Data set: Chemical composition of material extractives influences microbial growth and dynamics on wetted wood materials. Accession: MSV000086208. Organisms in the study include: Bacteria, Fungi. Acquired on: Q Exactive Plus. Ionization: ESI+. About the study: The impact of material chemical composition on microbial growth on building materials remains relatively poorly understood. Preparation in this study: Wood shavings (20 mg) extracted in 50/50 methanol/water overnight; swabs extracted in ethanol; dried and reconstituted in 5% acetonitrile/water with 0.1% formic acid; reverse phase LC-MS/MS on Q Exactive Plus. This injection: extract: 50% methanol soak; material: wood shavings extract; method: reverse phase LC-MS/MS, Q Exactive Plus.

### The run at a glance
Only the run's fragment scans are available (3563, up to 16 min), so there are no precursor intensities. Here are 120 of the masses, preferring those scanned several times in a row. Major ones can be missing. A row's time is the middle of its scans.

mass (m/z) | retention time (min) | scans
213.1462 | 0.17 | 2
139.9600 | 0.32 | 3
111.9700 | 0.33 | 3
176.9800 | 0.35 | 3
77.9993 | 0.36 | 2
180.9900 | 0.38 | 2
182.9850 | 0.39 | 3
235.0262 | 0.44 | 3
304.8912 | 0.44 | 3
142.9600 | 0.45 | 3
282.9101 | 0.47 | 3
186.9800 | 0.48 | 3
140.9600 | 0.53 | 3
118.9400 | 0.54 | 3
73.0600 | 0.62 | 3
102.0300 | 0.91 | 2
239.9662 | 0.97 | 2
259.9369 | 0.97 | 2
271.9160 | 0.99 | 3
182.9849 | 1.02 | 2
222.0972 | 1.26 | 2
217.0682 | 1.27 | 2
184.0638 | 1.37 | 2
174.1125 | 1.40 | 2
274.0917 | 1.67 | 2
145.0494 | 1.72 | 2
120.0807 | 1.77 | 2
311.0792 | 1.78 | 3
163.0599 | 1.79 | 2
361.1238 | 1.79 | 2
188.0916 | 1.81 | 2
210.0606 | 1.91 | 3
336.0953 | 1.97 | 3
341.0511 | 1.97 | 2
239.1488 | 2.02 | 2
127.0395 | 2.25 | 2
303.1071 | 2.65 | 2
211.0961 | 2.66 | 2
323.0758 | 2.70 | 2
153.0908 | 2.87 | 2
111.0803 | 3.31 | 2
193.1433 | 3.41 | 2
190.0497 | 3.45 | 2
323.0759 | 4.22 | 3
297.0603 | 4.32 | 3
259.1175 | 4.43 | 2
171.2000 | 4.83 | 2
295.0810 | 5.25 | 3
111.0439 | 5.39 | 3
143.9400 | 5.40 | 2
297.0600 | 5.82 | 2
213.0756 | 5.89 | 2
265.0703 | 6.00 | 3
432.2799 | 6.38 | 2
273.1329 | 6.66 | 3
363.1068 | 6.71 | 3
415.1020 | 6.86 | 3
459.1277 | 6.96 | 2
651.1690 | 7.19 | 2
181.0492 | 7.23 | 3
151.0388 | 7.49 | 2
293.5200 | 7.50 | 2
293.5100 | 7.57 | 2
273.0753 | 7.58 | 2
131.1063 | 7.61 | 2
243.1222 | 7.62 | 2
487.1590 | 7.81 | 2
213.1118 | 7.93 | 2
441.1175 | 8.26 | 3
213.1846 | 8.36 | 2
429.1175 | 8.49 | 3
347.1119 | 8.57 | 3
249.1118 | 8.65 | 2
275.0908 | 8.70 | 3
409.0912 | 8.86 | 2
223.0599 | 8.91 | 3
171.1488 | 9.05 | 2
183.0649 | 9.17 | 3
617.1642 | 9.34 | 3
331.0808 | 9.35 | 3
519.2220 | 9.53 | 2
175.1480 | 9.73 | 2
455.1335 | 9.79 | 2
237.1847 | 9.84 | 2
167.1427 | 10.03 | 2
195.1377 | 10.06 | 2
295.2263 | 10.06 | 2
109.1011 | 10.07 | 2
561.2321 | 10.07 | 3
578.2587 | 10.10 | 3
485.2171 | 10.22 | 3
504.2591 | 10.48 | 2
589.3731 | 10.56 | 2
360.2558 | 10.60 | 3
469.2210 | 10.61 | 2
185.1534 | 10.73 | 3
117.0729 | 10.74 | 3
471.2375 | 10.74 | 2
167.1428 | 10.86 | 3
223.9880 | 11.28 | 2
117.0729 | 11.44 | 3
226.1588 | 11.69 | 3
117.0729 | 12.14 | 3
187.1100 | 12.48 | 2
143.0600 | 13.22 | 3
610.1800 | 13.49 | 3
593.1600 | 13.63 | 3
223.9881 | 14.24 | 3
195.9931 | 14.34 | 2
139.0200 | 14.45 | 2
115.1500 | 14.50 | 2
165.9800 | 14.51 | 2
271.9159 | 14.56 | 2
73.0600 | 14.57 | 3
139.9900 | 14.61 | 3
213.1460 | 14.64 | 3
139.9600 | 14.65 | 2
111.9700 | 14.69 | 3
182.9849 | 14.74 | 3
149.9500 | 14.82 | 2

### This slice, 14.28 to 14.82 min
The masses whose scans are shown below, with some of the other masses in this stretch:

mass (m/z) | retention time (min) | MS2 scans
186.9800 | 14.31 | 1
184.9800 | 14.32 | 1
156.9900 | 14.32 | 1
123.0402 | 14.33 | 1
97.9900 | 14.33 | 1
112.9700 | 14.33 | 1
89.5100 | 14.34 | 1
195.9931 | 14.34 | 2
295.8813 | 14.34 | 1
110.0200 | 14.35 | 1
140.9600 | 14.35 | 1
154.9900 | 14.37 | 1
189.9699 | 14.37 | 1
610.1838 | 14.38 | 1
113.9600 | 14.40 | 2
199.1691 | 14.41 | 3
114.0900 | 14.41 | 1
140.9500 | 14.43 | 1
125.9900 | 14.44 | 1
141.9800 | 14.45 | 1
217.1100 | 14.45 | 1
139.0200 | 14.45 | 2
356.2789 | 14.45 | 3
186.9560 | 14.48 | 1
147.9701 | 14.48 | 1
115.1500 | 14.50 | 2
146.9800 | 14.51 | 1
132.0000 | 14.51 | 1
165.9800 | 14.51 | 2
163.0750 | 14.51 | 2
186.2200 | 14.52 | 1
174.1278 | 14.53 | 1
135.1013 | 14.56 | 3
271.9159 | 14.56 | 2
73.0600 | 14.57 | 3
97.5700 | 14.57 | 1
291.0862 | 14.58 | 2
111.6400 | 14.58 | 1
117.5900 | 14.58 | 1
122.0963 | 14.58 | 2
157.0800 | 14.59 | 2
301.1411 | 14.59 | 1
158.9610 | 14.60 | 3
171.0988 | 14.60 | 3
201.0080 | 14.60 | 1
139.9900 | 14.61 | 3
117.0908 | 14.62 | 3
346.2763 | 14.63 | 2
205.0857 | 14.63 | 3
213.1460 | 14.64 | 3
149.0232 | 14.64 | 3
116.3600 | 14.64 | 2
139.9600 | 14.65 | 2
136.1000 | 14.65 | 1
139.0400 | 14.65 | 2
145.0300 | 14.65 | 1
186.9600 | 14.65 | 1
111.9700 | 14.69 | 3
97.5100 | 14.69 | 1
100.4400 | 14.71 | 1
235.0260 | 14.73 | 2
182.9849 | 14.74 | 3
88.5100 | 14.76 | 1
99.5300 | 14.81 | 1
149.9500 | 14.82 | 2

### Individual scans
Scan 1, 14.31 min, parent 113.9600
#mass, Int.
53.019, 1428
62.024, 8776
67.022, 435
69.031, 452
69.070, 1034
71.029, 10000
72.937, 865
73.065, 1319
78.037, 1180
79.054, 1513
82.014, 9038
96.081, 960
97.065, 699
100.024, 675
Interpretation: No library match. No formula scored well.

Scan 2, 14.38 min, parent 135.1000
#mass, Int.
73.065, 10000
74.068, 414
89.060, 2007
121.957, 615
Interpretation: Likely formula C6H14O3 ([M+H]+, ion C6H15O3+). Class: Organooxygen compounds.
Candidates for C6H14O3 [M+H]+, with the chance of each:
- 2-(2-Ethoxyethoxy)ethanol, CCOCCOCCO, p=0.22
- other, p=0.78
Peaks:
- 73.065 = C4H9O+ (loss of C2H6O2)
- 89.060 = C4H9O2+ (loss of C2H6O)

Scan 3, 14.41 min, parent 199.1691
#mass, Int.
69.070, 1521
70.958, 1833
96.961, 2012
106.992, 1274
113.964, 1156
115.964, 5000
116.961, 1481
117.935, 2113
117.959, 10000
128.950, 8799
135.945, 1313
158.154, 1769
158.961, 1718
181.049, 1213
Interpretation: Likely formula C12H22O2 ([M+H]+, ion C12H23O2+). Much of the strong signal is not assigned to this ion.

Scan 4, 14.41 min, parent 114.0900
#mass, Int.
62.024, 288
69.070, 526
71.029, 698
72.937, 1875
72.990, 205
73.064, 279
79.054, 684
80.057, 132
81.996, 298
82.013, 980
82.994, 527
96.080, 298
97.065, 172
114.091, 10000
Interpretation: Ion formula C6H12NO+; adduct and structure open.

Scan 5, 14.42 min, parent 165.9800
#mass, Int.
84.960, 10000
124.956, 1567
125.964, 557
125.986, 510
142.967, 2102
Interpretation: Likely inorganic or metal-containing ion.

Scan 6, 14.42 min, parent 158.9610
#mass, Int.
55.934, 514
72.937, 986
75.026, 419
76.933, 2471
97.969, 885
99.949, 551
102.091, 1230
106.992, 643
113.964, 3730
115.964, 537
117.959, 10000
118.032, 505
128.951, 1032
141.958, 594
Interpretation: Likely inorganic or metal-containing ion.

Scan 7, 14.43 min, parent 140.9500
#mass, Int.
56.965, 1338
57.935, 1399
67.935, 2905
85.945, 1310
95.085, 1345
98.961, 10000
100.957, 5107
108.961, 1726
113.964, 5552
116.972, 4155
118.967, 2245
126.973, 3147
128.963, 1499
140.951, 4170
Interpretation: Likely inorganic or metal-containing ion.

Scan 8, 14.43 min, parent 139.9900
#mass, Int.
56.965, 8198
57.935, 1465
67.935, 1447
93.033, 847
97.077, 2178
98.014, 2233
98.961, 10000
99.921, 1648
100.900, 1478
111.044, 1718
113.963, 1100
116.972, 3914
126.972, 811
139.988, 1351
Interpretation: Likely inorganic or metal-containing ion.

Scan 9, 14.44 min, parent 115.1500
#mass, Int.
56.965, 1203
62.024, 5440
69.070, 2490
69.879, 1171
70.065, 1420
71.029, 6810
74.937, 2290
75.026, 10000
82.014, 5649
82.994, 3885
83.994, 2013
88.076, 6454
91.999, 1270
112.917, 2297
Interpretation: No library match. No formula scored well.

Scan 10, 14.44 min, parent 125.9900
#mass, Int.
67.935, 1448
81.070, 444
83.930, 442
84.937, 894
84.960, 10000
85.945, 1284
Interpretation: Likely inorganic or metal-containing ion.

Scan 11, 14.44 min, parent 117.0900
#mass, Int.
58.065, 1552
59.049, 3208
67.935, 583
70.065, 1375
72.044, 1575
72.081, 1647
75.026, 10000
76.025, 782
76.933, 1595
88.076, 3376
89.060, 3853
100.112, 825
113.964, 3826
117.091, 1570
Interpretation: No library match. No formula scored well. Losses from the precursor: C2H4 to 89.060. By mass alone: 89.060 C4H9O2+, 88.076 C4H10NO+, 72.081 C4H10N+, 72.044 C3H6NO+, 70.065 C4H8N+, 59.049 C3H7O+, 58.065 C3H8N+.

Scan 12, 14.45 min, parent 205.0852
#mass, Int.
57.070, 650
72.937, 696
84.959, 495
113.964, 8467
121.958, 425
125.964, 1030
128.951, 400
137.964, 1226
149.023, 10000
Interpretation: [M+H-H2O]+ of C12H14O4; a weak lead is Monobutyl phthalate, CCCCOC(=O)c1ccccc1C(=O)O or something close to it. Much of the strong signal is not assigned to this ion.

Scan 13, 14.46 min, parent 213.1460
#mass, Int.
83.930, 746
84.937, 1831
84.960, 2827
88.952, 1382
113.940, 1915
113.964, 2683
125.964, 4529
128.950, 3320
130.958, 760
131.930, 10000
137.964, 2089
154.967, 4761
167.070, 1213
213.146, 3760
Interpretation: Ion formula C10H22NaO3+; adduct and structure open. Another ion of the same compound would help confirm this. Much of the strong signal is not assigned to this ion.

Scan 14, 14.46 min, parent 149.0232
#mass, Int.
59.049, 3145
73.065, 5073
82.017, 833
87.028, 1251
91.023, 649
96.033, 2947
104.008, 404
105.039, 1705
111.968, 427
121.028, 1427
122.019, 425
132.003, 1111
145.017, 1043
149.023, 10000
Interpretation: Ion formula probably C8H5O3+. A better scan would help confirm this. Much of the strong signal is not assigned to this ion.

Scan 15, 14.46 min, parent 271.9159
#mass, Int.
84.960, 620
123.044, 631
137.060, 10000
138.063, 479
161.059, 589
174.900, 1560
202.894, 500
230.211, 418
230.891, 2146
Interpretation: Likely inorganic or metal-containing ion. A better scan would help confirm this.

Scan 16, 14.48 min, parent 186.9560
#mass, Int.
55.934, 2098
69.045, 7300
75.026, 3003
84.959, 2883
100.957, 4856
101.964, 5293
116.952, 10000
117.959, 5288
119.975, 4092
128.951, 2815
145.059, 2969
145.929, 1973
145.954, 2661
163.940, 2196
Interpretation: Likely inorganic or metal-containing ion.

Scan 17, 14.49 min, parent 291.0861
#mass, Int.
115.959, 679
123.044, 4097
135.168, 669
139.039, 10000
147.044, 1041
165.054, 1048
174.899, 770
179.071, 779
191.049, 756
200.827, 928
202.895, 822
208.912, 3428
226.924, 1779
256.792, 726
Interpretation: [M+H]+ of C15H14O6; a weak lead is epicatechin, Oc1cc(O)c2c(c1)OC(c1ccc(O)c(O)c1)C(O)C2 or something close to it.
Candidates for C15H14O6 [M+H]+, with the chance of each:
- epicatechin, Oc1cc(O)c2c(c1)OC(c1ccc(O)c(O)c1)C(O)C2, p=0.43
- other, p=0.57
Peaks:
- 123.044 = C7H7O2+ (loss of C8H8O4)
- 139.039 = C7H7O3+ (loss of C8H8O3)
- 147.044 = C9H7O2+ (loss of C6H8O4)
- 165.054 = C9H9O3+ (loss of C6H6O3)
- 179.071 = C10H11O3+ (loss of C5H4O3)

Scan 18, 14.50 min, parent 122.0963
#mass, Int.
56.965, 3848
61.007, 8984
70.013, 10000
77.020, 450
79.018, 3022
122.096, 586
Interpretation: Ion formula probably C8H12N+. The call may need more than this one scan. Much of the strong signal is not assigned to this ion.

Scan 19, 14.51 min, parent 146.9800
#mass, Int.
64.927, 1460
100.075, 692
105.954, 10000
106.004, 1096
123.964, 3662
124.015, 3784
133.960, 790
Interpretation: Likely inorganic or metal-containing ion. A better scan would help confirm this.

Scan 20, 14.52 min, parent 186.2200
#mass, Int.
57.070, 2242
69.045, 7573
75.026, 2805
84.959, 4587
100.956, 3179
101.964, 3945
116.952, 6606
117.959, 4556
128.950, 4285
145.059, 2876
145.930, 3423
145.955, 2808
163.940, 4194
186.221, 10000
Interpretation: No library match. No formula scored well. By mass alone: 57.070 C4H9+.

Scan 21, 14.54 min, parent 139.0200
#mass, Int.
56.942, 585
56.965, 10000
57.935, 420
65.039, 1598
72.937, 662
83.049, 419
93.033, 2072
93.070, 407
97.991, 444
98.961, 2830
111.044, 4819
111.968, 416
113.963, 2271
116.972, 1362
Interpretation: Likely inorganic or metal-containing ion.

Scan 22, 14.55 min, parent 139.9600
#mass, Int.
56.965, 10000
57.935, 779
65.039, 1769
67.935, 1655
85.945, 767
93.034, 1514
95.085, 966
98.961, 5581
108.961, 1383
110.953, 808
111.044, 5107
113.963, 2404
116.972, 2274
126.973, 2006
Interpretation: Likely inorganic or metal-containing ion.

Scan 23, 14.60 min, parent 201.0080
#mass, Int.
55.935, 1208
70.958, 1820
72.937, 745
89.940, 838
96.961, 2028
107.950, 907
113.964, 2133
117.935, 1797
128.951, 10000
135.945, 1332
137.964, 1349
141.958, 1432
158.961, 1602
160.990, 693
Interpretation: Likely inorganic or metal-containing ion.

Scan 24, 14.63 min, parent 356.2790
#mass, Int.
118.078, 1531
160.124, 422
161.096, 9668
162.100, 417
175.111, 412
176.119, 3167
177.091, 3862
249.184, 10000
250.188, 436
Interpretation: Ion formula probably C20H38NO4+.
Peaks:
- 118.078 = C9H10+•
- 161.096 = C11H13O+
- 175.111 = C12H15O+
- 176.119 = C12H16O+•
- 177.091 = C11H13O2+

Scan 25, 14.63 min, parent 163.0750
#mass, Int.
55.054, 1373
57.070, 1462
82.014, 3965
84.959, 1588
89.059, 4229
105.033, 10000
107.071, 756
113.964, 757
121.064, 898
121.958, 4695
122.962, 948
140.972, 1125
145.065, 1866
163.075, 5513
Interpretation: Ion formula C10H11O2+; adduct and structure open.

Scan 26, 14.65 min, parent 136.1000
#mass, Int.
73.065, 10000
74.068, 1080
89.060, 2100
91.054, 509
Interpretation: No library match. No formula scored well. By mass alone: 91.054 C7H7+.

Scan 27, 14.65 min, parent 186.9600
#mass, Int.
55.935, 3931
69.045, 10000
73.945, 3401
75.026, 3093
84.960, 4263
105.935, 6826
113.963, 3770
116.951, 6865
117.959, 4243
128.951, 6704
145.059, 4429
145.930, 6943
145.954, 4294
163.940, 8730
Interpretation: Likely inorganic or metal-containing ion.

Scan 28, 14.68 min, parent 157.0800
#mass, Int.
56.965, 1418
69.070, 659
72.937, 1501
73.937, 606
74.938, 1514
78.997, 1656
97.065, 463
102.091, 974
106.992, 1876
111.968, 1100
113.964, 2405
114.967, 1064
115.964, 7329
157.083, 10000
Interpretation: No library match. No formula scored well. By mass alone: 69.070 C5H9+.

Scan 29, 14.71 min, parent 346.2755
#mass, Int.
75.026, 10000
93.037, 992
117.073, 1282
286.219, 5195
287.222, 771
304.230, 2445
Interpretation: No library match. Formula candidates: C19H40NO2S+, score 0.16.

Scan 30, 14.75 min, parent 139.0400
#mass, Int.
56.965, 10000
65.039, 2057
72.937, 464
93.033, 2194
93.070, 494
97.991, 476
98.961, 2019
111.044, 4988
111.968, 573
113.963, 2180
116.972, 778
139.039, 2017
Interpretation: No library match. No formula scored well. Losses from the precursor: C2H2O3 to 65.039. By mass alone: 65.039 C5H5+.

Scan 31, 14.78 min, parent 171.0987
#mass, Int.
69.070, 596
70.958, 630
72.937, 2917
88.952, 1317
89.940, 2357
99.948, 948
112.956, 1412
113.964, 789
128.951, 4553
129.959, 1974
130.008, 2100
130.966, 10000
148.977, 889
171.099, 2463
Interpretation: Ion formula C7H16NaO3+; adduct and structure open. Another ion of the same compound would help confirm this. Much of the strong signal is not assigned to this ion.

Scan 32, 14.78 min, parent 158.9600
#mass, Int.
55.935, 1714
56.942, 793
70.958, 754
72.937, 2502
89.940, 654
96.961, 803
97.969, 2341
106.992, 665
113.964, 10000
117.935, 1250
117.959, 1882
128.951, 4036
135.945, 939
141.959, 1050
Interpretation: Likely inorganic or metal-containing ion.

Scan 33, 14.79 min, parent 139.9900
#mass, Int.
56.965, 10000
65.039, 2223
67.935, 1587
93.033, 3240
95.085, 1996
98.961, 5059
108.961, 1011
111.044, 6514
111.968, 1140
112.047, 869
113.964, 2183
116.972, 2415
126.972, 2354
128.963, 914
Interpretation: Likely inorganic or metal-containing ion.

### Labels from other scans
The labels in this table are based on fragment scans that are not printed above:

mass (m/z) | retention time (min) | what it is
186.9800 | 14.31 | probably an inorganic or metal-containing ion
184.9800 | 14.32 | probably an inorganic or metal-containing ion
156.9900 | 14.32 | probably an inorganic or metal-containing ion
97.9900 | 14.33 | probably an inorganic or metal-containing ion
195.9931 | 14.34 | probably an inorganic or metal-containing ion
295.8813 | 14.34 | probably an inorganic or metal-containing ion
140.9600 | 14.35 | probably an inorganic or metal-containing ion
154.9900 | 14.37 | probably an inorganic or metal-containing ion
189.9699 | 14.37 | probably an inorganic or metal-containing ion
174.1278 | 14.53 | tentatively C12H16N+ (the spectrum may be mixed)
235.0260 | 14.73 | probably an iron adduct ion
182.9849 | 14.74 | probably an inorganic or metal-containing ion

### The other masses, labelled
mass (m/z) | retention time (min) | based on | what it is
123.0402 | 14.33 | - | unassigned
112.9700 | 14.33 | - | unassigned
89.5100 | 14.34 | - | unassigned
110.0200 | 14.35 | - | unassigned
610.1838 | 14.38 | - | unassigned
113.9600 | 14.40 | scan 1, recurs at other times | unassigned (perhaps background, or a peak's tail)
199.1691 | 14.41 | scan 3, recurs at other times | probably C12H22O2 [M+H]+ (the spectrum may be mixed) (perhaps background, or a peak's tail)
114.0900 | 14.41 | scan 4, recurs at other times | probably C6H12NO+ (perhaps background, or a peak's tail)
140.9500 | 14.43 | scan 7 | probably an inorganic or metal-containing ion
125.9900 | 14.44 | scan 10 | probably an inorganic or metal-containing ion
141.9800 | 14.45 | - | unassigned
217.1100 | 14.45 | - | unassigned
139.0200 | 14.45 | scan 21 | probably an inorganic or metal-containing ion
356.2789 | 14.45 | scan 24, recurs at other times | tentatively C20H38NO4+ (perhaps background, or a peak's tail)
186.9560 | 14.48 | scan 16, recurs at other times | probably an inorganic or metal-containing ion (perhaps background, or a peak's tail)
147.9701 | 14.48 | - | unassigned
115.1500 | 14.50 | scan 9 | unassigned
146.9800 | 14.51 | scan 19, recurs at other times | probably an inorganic or metal-containing ion (perhaps background, or a peak's tail)
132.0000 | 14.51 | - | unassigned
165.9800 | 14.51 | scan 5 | probably an inorganic or metal-containing ion
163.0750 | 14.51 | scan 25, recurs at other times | probably C10H11O2+ (perhaps background, or a peak's tail)
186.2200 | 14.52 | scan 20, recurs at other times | unassigned (perhaps background, or a peak's tail)
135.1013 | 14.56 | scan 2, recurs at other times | probably C6H14O3 [M+H]+ (perhaps background, or a peak's tail)
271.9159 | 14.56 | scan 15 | probably an inorganic or metal-containing ion
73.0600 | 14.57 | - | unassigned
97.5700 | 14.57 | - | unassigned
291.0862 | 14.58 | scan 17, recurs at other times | tentatively epicatechin or an isomer, C15H14O6 [M+H]+ (perhaps background, or a peak's tail)
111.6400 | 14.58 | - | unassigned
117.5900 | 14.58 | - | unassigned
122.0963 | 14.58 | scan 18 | tentatively C8H12N+ (the spectrum may be mixed)
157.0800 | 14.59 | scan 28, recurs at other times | unassigned (perhaps background, or a peak's tail)
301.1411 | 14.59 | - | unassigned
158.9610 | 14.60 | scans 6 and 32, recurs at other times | probably an inorganic or metal-containing ion (perhaps background, or a peak's tail)
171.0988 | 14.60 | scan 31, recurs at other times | probably C7H16NaO3+ (the spectrum may be mixed) (perhaps background, or a peak's tail)
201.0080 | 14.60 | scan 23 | probably an inorganic or metal-containing ion
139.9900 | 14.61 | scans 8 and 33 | probably an inorganic or metal-containing ion
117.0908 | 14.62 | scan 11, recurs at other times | unassigned (perhaps background, or a peak's tail)
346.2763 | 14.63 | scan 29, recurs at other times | unassigned (perhaps background, or a peak's tail)
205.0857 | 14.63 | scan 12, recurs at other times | tentatively Monobutyl phthalate or an isomer, C12H14O4 [M+H-H2O]+ (the spectrum may be mixed), usually a lab contaminant (perhaps background, or a peak's tail)
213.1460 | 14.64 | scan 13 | probably C10H22NaO3+ (the spectrum may be mixed)
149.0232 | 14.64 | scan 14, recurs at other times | tentatively C8H5O3+ (the spectrum may be mixed) (perhaps background, or a peak's tail)
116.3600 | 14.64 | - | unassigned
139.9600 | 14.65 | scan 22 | probably an inorganic or metal-containing ion
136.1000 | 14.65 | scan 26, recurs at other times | unassigned (perhaps background, or a peak's tail)
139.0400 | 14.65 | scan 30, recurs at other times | unassigned (perhaps background, or a peak's tail)
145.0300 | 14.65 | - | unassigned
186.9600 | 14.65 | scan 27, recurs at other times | probably an inorganic or metal-containing ion (perhaps background, or a peak's tail)
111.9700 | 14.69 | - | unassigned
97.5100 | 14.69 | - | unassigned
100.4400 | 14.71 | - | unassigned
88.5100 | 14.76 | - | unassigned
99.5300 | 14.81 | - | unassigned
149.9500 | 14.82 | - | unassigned